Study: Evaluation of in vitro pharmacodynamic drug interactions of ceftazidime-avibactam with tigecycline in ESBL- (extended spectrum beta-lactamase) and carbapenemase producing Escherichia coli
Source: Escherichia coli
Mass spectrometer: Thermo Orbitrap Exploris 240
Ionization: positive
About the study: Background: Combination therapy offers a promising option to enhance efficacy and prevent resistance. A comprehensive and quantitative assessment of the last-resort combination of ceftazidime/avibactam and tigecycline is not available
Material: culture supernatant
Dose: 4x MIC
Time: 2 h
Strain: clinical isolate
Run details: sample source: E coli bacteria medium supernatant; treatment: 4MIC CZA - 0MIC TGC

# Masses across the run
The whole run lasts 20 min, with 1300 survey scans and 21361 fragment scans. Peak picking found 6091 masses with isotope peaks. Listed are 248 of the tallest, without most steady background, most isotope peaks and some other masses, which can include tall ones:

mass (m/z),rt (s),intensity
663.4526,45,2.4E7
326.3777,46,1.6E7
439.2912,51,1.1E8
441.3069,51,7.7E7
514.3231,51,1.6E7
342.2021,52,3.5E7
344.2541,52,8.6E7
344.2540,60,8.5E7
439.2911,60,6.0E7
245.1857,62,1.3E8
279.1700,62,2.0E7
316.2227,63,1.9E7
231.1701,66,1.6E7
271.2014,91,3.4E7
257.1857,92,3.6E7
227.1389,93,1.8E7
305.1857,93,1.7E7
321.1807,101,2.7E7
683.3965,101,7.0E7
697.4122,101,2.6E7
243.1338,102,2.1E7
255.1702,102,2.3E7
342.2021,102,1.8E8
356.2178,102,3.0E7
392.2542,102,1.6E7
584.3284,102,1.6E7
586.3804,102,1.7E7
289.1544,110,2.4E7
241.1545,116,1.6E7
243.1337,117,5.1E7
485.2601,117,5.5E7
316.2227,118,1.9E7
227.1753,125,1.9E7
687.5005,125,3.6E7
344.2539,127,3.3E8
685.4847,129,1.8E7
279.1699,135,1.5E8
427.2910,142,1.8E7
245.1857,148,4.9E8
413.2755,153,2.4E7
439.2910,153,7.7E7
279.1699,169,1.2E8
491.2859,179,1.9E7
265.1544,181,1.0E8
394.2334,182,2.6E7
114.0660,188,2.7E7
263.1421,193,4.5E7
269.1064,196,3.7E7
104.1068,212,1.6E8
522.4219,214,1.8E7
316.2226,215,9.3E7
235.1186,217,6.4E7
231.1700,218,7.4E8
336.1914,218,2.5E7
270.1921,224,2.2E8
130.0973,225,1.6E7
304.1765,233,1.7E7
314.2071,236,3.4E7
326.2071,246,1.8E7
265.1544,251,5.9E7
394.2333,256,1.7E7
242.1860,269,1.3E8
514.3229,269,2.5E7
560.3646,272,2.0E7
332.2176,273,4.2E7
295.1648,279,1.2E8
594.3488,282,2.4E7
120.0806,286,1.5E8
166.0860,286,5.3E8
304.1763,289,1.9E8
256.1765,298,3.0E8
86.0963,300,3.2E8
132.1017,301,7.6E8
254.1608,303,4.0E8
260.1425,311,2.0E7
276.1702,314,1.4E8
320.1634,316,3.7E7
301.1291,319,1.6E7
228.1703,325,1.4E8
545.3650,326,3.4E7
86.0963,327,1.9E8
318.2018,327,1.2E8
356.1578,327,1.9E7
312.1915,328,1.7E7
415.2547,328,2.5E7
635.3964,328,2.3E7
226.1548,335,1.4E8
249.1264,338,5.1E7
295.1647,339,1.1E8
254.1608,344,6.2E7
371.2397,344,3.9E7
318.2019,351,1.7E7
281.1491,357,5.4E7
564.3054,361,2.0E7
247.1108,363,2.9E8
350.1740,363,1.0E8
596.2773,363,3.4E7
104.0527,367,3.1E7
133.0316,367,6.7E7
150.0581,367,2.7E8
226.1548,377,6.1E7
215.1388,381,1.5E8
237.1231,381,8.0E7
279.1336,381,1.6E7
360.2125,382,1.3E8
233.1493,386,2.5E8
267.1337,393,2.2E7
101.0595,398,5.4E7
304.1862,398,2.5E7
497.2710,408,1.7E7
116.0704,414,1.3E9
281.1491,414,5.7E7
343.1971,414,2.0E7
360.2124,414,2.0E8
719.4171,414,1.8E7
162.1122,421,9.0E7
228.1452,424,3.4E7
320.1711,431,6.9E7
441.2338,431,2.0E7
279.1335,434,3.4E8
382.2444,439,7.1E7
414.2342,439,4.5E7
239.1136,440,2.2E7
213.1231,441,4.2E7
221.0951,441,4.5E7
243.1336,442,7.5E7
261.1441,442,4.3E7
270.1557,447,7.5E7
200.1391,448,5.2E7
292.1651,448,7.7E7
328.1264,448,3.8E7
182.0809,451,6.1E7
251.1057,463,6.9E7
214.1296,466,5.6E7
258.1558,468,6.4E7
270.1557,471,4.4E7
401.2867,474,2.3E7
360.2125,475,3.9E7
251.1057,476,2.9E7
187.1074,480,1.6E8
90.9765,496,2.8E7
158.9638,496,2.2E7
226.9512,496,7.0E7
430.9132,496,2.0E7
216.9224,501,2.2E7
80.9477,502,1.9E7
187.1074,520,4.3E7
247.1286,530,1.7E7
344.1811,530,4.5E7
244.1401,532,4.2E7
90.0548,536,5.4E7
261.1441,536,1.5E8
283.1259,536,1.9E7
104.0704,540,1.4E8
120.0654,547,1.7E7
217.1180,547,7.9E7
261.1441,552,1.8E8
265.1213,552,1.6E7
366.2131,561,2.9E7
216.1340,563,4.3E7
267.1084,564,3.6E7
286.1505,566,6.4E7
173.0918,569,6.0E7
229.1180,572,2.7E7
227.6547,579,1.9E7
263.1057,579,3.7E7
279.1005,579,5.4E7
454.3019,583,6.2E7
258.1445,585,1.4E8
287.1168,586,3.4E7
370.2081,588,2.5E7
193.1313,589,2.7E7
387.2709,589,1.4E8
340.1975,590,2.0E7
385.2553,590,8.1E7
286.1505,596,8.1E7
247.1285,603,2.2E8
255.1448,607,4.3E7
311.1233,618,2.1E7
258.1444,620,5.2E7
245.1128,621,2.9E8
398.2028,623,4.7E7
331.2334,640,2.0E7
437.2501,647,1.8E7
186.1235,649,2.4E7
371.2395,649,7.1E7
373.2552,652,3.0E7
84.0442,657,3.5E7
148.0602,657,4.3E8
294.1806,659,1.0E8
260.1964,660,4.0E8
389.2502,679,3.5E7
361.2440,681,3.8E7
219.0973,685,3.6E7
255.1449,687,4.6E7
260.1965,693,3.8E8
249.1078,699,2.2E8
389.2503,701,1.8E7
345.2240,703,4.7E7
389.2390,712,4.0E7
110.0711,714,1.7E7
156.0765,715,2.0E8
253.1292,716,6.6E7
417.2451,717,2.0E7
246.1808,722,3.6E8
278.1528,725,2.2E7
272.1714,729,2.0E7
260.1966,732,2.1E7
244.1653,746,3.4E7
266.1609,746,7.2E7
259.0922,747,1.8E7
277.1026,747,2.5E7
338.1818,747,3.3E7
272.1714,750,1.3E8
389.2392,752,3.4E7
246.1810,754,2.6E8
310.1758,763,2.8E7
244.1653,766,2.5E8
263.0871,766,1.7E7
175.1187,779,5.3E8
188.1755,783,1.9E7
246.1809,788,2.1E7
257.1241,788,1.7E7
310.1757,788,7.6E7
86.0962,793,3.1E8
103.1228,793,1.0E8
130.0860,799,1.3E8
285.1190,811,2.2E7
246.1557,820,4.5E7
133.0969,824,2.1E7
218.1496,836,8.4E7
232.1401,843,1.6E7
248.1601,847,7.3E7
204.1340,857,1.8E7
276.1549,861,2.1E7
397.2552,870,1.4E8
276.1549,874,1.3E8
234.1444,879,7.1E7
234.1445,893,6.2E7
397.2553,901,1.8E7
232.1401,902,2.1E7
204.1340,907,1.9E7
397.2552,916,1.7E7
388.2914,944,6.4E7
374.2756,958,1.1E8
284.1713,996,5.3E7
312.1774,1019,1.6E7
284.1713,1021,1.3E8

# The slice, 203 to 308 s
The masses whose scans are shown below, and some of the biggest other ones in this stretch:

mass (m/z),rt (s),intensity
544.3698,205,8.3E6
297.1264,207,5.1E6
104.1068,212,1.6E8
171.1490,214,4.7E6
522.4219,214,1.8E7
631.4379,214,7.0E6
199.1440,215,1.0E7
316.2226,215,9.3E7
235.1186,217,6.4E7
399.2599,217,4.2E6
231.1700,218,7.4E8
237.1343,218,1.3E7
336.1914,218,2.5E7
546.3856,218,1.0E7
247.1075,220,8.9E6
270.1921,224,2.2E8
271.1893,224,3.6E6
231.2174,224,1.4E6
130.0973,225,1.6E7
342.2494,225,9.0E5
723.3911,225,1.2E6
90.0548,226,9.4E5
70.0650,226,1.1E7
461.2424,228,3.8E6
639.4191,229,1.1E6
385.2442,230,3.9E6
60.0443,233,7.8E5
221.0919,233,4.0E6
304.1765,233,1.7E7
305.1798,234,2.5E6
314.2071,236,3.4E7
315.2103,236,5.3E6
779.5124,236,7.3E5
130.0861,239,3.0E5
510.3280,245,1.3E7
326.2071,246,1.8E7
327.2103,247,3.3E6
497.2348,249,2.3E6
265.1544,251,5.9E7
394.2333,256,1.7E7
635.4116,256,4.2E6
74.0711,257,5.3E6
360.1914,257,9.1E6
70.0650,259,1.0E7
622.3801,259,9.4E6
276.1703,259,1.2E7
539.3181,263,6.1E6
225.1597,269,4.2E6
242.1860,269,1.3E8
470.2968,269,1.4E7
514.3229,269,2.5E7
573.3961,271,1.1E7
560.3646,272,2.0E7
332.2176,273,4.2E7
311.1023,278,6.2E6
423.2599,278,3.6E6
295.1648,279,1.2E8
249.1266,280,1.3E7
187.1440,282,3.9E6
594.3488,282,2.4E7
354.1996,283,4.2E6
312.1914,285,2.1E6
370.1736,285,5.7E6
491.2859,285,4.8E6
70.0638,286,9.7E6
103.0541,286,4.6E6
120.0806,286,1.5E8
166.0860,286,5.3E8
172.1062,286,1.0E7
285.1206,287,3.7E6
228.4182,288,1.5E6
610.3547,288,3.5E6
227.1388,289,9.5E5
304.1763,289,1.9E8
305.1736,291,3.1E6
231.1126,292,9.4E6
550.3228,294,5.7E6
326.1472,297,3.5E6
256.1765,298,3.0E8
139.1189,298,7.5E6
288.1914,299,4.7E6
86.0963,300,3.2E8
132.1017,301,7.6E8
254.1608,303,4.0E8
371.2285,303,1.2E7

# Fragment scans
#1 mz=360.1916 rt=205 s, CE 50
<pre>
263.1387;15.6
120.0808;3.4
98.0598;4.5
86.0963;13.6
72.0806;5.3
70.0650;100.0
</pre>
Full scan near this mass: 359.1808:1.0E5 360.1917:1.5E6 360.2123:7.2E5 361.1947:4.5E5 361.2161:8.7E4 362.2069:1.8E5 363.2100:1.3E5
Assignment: Likely Pro-Pro-Phe, O=C(O)C(Cc1ccccc1)NC(=O)C1CCCN1C(=O)C1CCCN1 or a close isomer (C19H25N3O4, [M+H]+). Confidence 0.73.
Peak formulas, by exact mass: m/z 263.1387 C14H19N2O3+ (loss of C5H7NO); m/z 98.0598 C5H8NO+; m/z 86.0963 C5H12N+; m/z 72.0806 C4H10N+; m/z 70.0650 C4H8N+

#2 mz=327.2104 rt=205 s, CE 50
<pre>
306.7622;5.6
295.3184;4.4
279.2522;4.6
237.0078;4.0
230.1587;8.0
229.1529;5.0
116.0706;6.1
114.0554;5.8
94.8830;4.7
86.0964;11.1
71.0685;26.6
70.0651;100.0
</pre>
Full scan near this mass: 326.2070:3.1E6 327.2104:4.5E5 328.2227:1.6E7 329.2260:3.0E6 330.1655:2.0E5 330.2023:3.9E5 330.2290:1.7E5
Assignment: Ion C16H28N3O4+, likely [M+H]+ of C16H27N3O4; structure open. The selected precursor is its M+1 isotope peak. Confidence 0.92.

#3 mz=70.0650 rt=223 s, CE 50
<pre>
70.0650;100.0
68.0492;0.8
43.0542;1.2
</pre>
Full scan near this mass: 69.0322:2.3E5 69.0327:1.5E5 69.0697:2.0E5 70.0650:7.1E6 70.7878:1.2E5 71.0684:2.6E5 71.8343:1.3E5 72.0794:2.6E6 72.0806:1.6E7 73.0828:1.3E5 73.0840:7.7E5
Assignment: The ion is C4H8N+. Confidence 0.99.
Peak formulas, by exact mass: m/z 70.0650 precursor; m/z 43.0542 C3H7+ (loss of HCN)

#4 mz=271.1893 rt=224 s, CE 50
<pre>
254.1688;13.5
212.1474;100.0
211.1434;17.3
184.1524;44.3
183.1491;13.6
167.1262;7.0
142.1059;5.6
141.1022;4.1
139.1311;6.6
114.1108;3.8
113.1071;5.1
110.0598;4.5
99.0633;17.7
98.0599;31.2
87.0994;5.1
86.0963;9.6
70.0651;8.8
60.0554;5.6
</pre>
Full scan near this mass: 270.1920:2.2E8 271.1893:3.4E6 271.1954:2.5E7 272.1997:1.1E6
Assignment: By mass alone: 113.1071 C6H13N2+, 86.0963 C5H12N+, 70.0651 C4H8N+. The spectrum may be mixed.

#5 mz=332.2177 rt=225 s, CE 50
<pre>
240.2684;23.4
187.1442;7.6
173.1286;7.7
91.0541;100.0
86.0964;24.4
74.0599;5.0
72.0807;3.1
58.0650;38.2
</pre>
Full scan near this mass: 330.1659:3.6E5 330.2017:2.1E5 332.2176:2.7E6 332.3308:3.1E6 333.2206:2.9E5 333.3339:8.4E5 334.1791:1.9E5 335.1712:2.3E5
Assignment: Ion C15H30N3O5+, likely [M+H]+ of C15H29N3O5; structure open. A better scan would help confirm this. Confidence 0.92. The spectrum may be mixed.
Possible structures for C15H29N3O5 [M+H]+ (probability): 0.45 Ile-Thr-Val, CCC(C)C(N)C(=O)NC(C(=O)NC(C(=O)O)C(C)C)C(C)O; 0.07 Leu-Thr-Val, CC(C)CC(N)C(=O)NC(C(=O)NC(C(=O)O)C(C)C)C(C)O; 0.48 none of these
Peak formulas, by exact mass: m/z 187.1442 C9H19N2O2+; m/z 173.1286 C8H17N2O2+; m/z 91.0541 C7H7+; m/z 86.0964 C5H12N+; m/z 74.0599 C3H8NO+; m/z 58.0650 C3H8N+

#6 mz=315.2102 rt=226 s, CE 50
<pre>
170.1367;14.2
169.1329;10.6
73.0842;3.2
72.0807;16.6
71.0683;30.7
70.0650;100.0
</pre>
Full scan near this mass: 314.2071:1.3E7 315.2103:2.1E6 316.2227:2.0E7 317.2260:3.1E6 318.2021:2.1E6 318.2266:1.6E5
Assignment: Tentatively Pro-Val-Val, CC(C)C(NC(=O)C(NC(=O)C1CCCN1)C(C)C)C(=O)O or a related isomer (C15H27N3O4, [M+H]+). The selected precursor is its M+1 isotope peak. Confidence 0.61.

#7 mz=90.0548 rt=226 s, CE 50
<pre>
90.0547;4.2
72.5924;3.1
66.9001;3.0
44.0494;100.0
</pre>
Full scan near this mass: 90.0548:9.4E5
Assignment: Ion C3H8NO2+, likely [M+H]+ of C3H7NO2; structure open. A better scan would help confirm this. Confidence 0.75.
Possible structures for C3H7NO2 [M+H]+ (probability): 0.20 Alanine, CC(N)C(=O)O; 0.80 none of these
Peak formulas, by exact mass: m/z 90.0547 precursor; m/z 44.0494 C2H6N+ (loss of CH2O2)

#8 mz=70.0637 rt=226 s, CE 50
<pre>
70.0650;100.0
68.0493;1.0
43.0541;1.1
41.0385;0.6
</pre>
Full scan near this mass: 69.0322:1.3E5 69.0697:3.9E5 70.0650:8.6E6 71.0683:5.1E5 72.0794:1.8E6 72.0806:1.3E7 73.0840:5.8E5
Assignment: Ion formula probably C4H8N+. Confidence 0.88.
Peak formulas, by exact mass: m/z 70.0650 precursor; m/z 43.0541 C3H7+ (loss of HCN); m/z 41.0385 C3H5+ (loss of CH3N)

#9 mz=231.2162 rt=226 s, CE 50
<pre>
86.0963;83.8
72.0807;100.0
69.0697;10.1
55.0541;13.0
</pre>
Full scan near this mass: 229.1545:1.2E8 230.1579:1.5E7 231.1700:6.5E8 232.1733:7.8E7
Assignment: By mass alone: 86.0963 C5H12N+, 72.0807 C4H10N+. The spectrum may be mixed.

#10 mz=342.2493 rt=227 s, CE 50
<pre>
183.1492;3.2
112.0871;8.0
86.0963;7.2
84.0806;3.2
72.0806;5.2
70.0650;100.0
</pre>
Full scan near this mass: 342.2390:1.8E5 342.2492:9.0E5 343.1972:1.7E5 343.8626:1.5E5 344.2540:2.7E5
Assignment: Candidate ion formulas, none certain: C16H32N5O3+ 0.67. The first would be C16H31N5O3 as [M+H]+. If C16H32N5O3+: peaks explained: 112.0871 C5H10N3+, 86.0963 C5H12N+, 72.0806 C4H10N+, 70.0650 C4H8N+.

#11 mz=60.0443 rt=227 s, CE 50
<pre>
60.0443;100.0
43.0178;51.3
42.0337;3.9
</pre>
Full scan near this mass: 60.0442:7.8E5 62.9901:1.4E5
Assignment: The ion is C2H6NO+. Confidence 1.00. Class: Carboximidic acids and derivatives.
Peak formulas, by exact mass: m/z 60.0443 precursor; m/z 43.0178 C2H3O+ (loss of NH3); m/z 42.0337 C2H4N+ (loss of H2O)

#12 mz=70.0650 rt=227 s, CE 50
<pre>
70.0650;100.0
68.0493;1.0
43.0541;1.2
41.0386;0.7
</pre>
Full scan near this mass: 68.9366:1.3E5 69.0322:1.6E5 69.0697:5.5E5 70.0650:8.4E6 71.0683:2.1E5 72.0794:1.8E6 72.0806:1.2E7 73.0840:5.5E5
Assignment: The ion is C4H8N+. Confidence 0.99.
Peak formulas, by exact mass: m/z 70.0650 precursor; m/z 43.0541 C3H7+ (loss of HCN); m/z 41.0386 C3H5+ (loss of CH3N)

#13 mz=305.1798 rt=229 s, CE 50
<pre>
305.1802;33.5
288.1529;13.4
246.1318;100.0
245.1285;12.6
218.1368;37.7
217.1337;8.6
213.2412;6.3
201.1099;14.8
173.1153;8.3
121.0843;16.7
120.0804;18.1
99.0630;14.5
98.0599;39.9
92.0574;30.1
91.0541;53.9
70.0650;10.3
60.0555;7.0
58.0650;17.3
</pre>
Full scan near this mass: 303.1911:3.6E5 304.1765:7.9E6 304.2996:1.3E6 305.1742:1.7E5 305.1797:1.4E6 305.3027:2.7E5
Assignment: The ion is C15H22N5O2+. The selected precursor is its M+1 isotope peak. Confidence 0.98.

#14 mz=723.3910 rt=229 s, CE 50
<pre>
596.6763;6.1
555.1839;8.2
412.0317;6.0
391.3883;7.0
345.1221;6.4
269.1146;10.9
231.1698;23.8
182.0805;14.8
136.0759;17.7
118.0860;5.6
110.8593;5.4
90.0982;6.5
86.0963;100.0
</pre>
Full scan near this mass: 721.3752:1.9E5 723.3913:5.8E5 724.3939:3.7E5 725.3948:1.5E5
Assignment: By mass alone: 136.0759 C8H10NO+, 118.0860 C5H12NO2+, 86.0963 C5H12N+.

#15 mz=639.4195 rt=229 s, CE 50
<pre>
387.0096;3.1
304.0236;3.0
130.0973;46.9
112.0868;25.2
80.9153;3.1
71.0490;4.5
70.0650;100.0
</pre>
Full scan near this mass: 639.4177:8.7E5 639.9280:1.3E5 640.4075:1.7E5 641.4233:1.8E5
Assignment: By mass alone: 130.0973 C5H12N3O+, 112.0868 C5H10N3+, 70.0650 C4H8N+.

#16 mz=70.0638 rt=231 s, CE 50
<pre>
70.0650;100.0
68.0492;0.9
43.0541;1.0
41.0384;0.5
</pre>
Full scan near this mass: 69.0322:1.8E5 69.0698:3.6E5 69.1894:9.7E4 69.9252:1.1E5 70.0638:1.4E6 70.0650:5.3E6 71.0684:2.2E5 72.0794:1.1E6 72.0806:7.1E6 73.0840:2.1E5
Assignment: Ion formula probably C4H8N+. Confidence 0.88.
Peak formulas, by exact mass: m/z 70.0650 precursor; m/z 43.0541 C3H7+ (loss of HCN); m/z 41.0384 C3H5+ (loss of CH3N)

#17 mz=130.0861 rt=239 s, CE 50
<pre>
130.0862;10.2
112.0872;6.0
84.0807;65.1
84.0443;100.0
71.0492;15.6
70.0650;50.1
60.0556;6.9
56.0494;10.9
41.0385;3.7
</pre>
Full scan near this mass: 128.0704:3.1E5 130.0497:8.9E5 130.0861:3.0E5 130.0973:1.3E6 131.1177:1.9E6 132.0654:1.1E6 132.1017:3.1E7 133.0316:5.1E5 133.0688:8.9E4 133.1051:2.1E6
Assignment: [M+H]+ of C6H11NO2; best candidate, uncertain: Pipecolic acid, O=C(O)C1CCCCN1. Confidence 0.67. Class: Carboxylic acids and derivatives. The spectrum may be mixed.
Possible structures for C6H11NO2 [M+H]+ (probability): 0.67 Pipecolic acid, O=C(O)C1CCCCN1; 0.33 none of these
Peak formulas, by exact mass: m/z 130.0862 precursor; m/z 84.0807 C5H10N+ (loss of CH2O2); m/z 84.0443 C4H6NO+ (loss of C2H6O); m/z 71.0492 C4H7O+ (loss of C2H5NO); m/z 70.0650 C4H8N+ (loss of C2H4O2); m/z 56.0494 C3H6N+ (loss of C3H6O2)

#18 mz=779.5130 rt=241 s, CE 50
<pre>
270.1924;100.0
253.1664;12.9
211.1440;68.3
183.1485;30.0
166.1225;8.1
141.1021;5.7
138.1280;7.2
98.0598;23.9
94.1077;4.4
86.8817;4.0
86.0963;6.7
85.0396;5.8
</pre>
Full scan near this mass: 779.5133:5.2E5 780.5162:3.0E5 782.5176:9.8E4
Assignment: By mass alone: 166.1225 C10H16NO+, 141.1021 C7H13N2O+, 138.1280 C9H16N+, 98.0598 C5H8NO+, 86.0963 C5H12N+, 85.0396 C3H5N2O+.

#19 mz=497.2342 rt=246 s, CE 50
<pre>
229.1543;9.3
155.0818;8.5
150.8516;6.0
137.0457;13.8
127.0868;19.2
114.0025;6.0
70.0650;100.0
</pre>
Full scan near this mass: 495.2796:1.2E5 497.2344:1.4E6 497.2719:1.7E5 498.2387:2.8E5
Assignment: By mass alone: 155.0818 C7H11N2O2+, 137.0457 C5H5N4O+, 127.0868 C6H11N2O+, 70.0650 C4H8N+.

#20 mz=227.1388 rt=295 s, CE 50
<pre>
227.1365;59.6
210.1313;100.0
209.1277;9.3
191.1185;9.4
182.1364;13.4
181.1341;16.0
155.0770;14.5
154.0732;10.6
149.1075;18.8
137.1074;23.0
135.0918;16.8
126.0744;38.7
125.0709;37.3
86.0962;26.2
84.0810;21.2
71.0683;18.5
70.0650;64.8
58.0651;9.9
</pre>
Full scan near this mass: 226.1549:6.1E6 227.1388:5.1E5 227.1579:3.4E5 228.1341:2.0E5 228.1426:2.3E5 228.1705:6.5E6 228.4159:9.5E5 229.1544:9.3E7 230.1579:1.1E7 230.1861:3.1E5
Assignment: Losses from the precursor: CH2O2 to 181.1341. By mass alone: 149.1075 C9H13N2+, 137.1074 C8H13N2+, 135.0918 C8H11N2+, 125.0709 C6H9N2O+, 86.0962 C5H12N+, 84.0810 C5H10N+, 70.0650 C4H8N+, 58.0651 C3H8N+.

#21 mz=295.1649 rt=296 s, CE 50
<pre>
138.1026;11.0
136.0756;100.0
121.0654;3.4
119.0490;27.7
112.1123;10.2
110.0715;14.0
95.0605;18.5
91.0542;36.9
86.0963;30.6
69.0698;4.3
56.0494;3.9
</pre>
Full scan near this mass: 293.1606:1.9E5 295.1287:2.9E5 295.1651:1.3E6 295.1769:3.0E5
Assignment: Tentatively H-Tyr-Ile-OH, CCC(C)C(NC(=O)C(N)Cc1ccc(O)cc1)C(=O)O or a related isomer (C15H22N2O4, [M+H]+). Confidence 0.63. Class: Carboxylic acids and derivatives.
Possible structures for C15H22N2O4 [M+H]+ (probability): 0.26 H-Tyr-Ile-OH, CCC(C)C(NC(=O)C(N)Cc1ccc(O)cc1)C(=O)O; 0.07 H-Tyr-Leu-OH, CC(C)CC(NC(=O)C(N)Cc1ccc(O)cc1)C(=O)O; 0.67 none of these
Peak formulas, by exact mass: m/z 136.0756 C8H10NO+; m/z 119.0490 C8H7O+; m/z 112.1123 C7H14N+; m/z 95.0605 C5H7N2+; m/z 91.0542 C7H7+; m/z 86.0963 C5H12N+; m/z 69.0698 C5H9+

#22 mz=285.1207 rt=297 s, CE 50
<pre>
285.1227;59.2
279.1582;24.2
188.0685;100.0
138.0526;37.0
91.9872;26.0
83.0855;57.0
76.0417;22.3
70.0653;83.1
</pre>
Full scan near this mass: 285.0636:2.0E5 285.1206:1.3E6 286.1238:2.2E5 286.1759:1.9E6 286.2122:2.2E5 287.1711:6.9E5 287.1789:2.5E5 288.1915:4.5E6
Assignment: By mass alone: 83.0855 C6H11+, 70.0653 C4H8N+. Candidate ion formulas, none certain: C14H18N2NaO3+ 0.23.

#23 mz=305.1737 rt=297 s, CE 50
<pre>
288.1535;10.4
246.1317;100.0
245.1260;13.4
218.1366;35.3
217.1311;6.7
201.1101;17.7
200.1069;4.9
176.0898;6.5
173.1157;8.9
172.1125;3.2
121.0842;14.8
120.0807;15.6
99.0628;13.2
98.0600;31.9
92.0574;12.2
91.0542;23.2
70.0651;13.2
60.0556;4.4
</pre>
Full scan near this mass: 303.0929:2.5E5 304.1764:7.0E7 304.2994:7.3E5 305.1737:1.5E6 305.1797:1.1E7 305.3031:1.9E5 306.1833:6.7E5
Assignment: By mass alone: 120.0807 C8H10N+, 98.0600 C5H8NO+, 91.0542 C7H7+, 70.0651 C4H8N+. The spectrum may be mixed.

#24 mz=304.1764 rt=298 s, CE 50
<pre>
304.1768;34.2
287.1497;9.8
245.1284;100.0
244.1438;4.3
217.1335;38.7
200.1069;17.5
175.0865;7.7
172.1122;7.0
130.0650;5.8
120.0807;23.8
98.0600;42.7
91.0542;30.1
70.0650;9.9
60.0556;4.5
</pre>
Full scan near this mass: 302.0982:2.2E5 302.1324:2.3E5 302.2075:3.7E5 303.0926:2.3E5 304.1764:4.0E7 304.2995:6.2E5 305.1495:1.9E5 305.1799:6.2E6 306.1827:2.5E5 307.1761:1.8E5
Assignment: Likely N=C(N)NCCCC1NC(=O)C(Cc2ccccc2)NC1=O or a close isomer (C15H21N5O2, [M+H]+). Confidence 0.77.
Peak formulas, by exact mass: m/z 304.1768 precursor; m/z 287.1497 C15H19N4O2+ (loss of NH3); m/z 245.1284 C14H17N2O2+ (loss of CH5N3); m/z 244.1438 C14H18N3O+ (loss of CH4N2O); m/z 217.1335 C13H17N2O+ (loss of C2H5N3O); m/z 200.1069 C13H14NO+; m/z 175.0865 C10H11N2O+; m/z 172.1122 C12H14N+; m/z 130.0650 C9H8N+; m/z 120.0807 C8H10N+; m/z 98.0600 C5H8NO+; m/z 91.0542 C7H7+; m/z 70.0650 C4H8N+

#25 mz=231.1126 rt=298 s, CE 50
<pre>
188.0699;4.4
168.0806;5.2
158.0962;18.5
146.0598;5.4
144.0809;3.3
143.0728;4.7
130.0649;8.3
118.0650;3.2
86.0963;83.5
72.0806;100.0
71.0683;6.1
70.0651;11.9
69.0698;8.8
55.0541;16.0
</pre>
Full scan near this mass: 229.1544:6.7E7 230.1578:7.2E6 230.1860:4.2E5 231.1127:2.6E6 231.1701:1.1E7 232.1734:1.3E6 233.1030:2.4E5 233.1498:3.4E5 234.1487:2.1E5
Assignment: [M+H]+ of C13H14N2O2, probably Tetrahydroharman-3-carboxylic acid, CC1NC(C(=O)O)Cc2c1[nH]c1ccccc21. Confidence 0.83. The spectrum may be mixed.
Possible structures for C13H14N2O2 [M+H]+ (probability): 0.83 Tetrahydroharman-3-carboxylic acid, CC1NC(C(=O)O)Cc2c1[nH]c1ccccc21; 0.17 none of these
Peak formulas, by exact mass: m/z 188.0699 C11H10NO2+ (loss of C2H5N); m/z 168.0806 C12H10N+ (loss of CH5NO2); m/z 158.0962 C11H12N+ (loss of C2H3NO2); m/z 146.0598 C9H8NO+ (loss of C4H7NO); m/z 130.0649 C9H8N+ indolylmethyl (quinolinium); m/z 72.0806 C4H10N+; m/z 70.0651 C4H8N+; m/z 69.0698 C5H9+; m/z 55.0541 C4H7+

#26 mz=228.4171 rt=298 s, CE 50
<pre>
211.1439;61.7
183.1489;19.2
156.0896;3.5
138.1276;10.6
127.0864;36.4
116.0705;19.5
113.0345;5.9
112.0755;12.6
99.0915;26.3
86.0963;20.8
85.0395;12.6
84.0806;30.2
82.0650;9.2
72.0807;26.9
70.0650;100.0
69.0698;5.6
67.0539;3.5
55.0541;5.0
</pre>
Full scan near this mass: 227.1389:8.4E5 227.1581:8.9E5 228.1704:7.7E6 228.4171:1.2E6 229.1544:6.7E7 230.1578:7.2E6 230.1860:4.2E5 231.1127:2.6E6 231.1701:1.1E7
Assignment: Unknown. The spectrum may be mixed.

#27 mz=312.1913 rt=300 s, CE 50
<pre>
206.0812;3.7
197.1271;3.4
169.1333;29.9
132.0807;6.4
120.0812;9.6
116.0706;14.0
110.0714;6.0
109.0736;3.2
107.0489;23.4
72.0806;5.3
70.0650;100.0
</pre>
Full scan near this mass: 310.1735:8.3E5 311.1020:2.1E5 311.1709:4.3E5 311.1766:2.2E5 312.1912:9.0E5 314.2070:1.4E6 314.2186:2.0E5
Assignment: Tentatively Pro-Val-Pro, CC(C)C(NC(=O)C1CCCN1)C(=O)N1CCCC1C(=O)O or a related isomer (C15H25N3O4, [M+H]+). Confidence 0.62. Class: Carboxylic acids and derivatives.
Peak formulas, by exact mass: m/z 169.1333 C9H17N2O+; m/z 132.0807 C9H10N+; m/z 120.0812 C8H10N+; m/z 116.0706 C5H10NO2+; m/z 110.0714 C5H8N3+; m/z 107.0489 C7H7O+; m/z 72.0806 C4H10N+; m/z 70.0650 C4H8N+

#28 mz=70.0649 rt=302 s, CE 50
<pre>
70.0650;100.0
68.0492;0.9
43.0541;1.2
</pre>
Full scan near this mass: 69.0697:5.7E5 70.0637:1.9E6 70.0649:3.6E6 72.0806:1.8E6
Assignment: The ion is C4H8N+. Confidence 0.99.
Peak formulas, by exact mass: m/z 70.0650 precursor; m/z 43.0541 C3H7+ (loss of HCN)

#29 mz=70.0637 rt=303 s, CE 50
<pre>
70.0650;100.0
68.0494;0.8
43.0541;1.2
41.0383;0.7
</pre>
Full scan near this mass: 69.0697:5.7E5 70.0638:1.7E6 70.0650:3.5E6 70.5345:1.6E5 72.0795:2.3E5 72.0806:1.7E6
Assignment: Ion formula probably C4H8N+. Confidence 0.88.
Peak formulas, by exact mass: m/z 70.0650 precursor; m/z 43.0541 C3H7+ (loss of HCN); m/z 41.0383 C3H5+ (loss of CH3N)

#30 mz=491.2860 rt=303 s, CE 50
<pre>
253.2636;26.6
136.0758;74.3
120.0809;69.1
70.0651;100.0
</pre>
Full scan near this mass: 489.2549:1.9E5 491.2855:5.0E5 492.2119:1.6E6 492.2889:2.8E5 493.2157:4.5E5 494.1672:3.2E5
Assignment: Ion formula probably C25H39N4O6+. The call may need more than this one scan. Confidence 0.74.
Possible structures for C25H38N4O6 [M+H]+ (probability): 0.11 tyrosyl-l-valyl-l-prolyl-l-leucine, CC(C)CC(NC(=O)C1CCCN1C(=O)C(NC(=O)C(N)Cc1ccc(O)cc1)C(C)C)C(=O)O; 0.89 none of these
Peak formulas, by exact mass: m/z 253.2636 C16H33N2+; m/z 136.0758 C8H10NO+; m/z 120.0809 C8H10N+; m/z 70.0651 C4H8N+

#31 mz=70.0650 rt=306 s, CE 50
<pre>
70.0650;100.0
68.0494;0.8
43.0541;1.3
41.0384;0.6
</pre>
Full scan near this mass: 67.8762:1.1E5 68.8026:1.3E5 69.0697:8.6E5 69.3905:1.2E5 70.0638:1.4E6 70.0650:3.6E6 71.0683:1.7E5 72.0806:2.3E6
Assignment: The ion is C4H8N+. Confidence 0.99.
Peak formulas, by exact mass: m/z 70.0650 precursor; m/z 43.0541 C3H7+ (loss of HCN); m/z 41.0384 C3H5+ (loss of CH3N)

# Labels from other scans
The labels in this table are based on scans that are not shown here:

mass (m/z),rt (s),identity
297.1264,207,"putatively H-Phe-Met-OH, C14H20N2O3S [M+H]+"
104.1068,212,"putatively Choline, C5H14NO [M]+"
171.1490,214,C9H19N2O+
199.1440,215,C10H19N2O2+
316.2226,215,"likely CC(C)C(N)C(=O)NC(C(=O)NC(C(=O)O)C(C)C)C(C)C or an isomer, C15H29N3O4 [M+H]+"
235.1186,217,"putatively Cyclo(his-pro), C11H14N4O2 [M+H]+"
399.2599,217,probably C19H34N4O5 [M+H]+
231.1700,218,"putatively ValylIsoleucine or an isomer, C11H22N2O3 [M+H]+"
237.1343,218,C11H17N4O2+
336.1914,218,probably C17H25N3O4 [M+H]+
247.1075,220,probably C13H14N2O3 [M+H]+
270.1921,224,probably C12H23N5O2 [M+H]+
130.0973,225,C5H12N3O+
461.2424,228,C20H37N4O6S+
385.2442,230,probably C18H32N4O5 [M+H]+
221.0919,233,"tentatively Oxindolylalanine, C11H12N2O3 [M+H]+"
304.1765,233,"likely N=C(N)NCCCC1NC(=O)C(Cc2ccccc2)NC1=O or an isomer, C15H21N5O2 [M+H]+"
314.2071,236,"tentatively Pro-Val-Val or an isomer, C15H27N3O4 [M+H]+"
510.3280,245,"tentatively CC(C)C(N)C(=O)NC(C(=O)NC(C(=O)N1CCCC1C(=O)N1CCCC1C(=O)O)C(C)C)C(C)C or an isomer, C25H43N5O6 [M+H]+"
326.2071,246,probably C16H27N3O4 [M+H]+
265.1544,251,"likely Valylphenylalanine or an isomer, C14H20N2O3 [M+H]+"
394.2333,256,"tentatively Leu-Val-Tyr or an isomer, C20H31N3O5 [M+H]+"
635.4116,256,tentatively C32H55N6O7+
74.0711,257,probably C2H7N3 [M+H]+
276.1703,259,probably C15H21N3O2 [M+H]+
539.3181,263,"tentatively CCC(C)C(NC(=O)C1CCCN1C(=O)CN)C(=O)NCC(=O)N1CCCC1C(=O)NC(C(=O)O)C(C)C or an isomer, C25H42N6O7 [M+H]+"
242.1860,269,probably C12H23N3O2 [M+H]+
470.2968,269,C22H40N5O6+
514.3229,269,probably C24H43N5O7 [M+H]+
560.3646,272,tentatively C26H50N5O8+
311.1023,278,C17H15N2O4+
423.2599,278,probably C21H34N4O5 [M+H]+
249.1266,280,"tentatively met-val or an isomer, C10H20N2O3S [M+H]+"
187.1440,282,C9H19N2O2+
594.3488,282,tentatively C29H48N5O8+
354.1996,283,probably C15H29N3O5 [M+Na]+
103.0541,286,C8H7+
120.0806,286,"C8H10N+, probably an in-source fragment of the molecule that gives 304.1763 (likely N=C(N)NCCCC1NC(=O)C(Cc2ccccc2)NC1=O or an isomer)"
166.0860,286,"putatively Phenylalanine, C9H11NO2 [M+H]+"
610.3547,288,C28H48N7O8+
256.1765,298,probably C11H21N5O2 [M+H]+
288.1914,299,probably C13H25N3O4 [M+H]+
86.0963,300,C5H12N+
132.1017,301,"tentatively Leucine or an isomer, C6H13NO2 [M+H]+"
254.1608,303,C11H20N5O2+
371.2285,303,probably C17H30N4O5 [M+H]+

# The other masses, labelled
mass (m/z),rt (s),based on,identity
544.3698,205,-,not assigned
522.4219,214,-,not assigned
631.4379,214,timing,probably [2M+H]+ of the molecule that gives 316.2226 (likely CC(C)C(N)C(=O)NC(C(=O)NC(C(=O)O)C(C)C)C(C)C or an isomer)
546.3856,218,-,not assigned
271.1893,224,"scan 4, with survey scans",probably an isotope peak of 270.1921
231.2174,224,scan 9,not assigned
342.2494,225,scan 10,not assigned
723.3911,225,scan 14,not assigned
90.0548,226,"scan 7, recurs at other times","probably C3H7NO2 [M+H]+ (perhaps background, or a peak's tail)"
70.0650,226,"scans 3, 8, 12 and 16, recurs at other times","C4H8N+ (perhaps background, or a peak's tail)"
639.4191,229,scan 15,not assigned
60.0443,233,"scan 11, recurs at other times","C2H6NO+ (perhaps background, or a peak's tail)"
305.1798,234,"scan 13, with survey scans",probably an isotope peak of 304.1765
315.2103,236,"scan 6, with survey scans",probably an isotope peak of 314.2071
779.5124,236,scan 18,not assigned
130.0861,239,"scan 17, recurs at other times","tentatively Pipecolic acid, C6H11NO2 [M+H]+ (the spectrum may be mixed) (perhaps background, or a peak's tail)"
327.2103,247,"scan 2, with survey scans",probably an isotope peak of 326.2071
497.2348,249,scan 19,not assigned
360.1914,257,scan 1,"likely Pro-Pro-Phe or an isomer, C19H25N3O4 [M+H]+"
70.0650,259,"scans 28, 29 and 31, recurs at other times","C4H8N+ (perhaps background, or a peak's tail)"
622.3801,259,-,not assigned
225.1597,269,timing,probably [M+H-NH3]+ of the molecule that gives 242.1860 (C12H23N3O2)
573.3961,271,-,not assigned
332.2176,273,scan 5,probably C15H29N3O5 [M+H]+ (the spectrum may be mixed)
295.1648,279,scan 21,"tentatively H-Tyr-Ile-OH or an isomer, C15H22N2O4 [M+H]+"
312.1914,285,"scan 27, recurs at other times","tentatively Pro-Val-Pro or an isomer, C15H25N3O4 [M+H]+ (perhaps background, or a peak's tail)"
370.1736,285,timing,probably [M+K]+ of the molecule that gives 354.1996 (C15H29N3O5)
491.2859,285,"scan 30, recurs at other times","tentatively C25H39N4O6+ (perhaps background, or a peak's tail)"
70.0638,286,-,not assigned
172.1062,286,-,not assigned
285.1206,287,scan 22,not assigned
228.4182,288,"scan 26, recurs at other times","not assigned (perhaps background, or a peak's tail)"
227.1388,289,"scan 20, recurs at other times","not assigned (perhaps background, or a peak's tail)"
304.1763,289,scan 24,"likely N=C(N)NCCCC1NC(=O)C(Cc2ccccc2)NC1=O or an isomer, C15H21N5O2 [M+H]+"
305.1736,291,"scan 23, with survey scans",probably an isotope peak of 304.1763
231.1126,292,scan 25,"likely Tetrahydroharman-3-carboxylic acid, C13H14N2O2 [M+H]+ (the spectrum may be mixed)"
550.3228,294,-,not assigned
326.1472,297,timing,probably [M+K]+ of the molecule that gives 288.1914 (C13H25N3O4)
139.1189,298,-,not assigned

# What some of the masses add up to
- At 215 s, 2 masses probably come from one molecule, likely CC(C)C(N)C(=O)NC(C(=O)NC(C(=O)O)C(C)C)C(C)C or an isomer (C15H29N3O4): 316.2226 [M+H]+ and 631.4379 [2M+H]+.
- At 269 s, 2 masses probably come from one molecule, C12H23N3O2: 242.1860 [M+H]+ and 225.1597 [M+H-NH3]+.
- At 283 s, 2 masses probably come from one molecule, C15H29N3O5: 354.1996 [M+Na]+ and 370.1736 [M+K]+.
- At 289 s, 2 masses probably come from one molecule, likely N=C(N)NCCCC1NC(=O)C(Cc2ccccc2)NC1=O or an isomer (C15H21N5O2): 304.1763 [M+H]+ and 120.0806 fragment.
- At 299 s, 2 masses probably come from one molecule, C13H25N3O4: 288.1914 [M+H]+ and 326.1472 [M+K]+.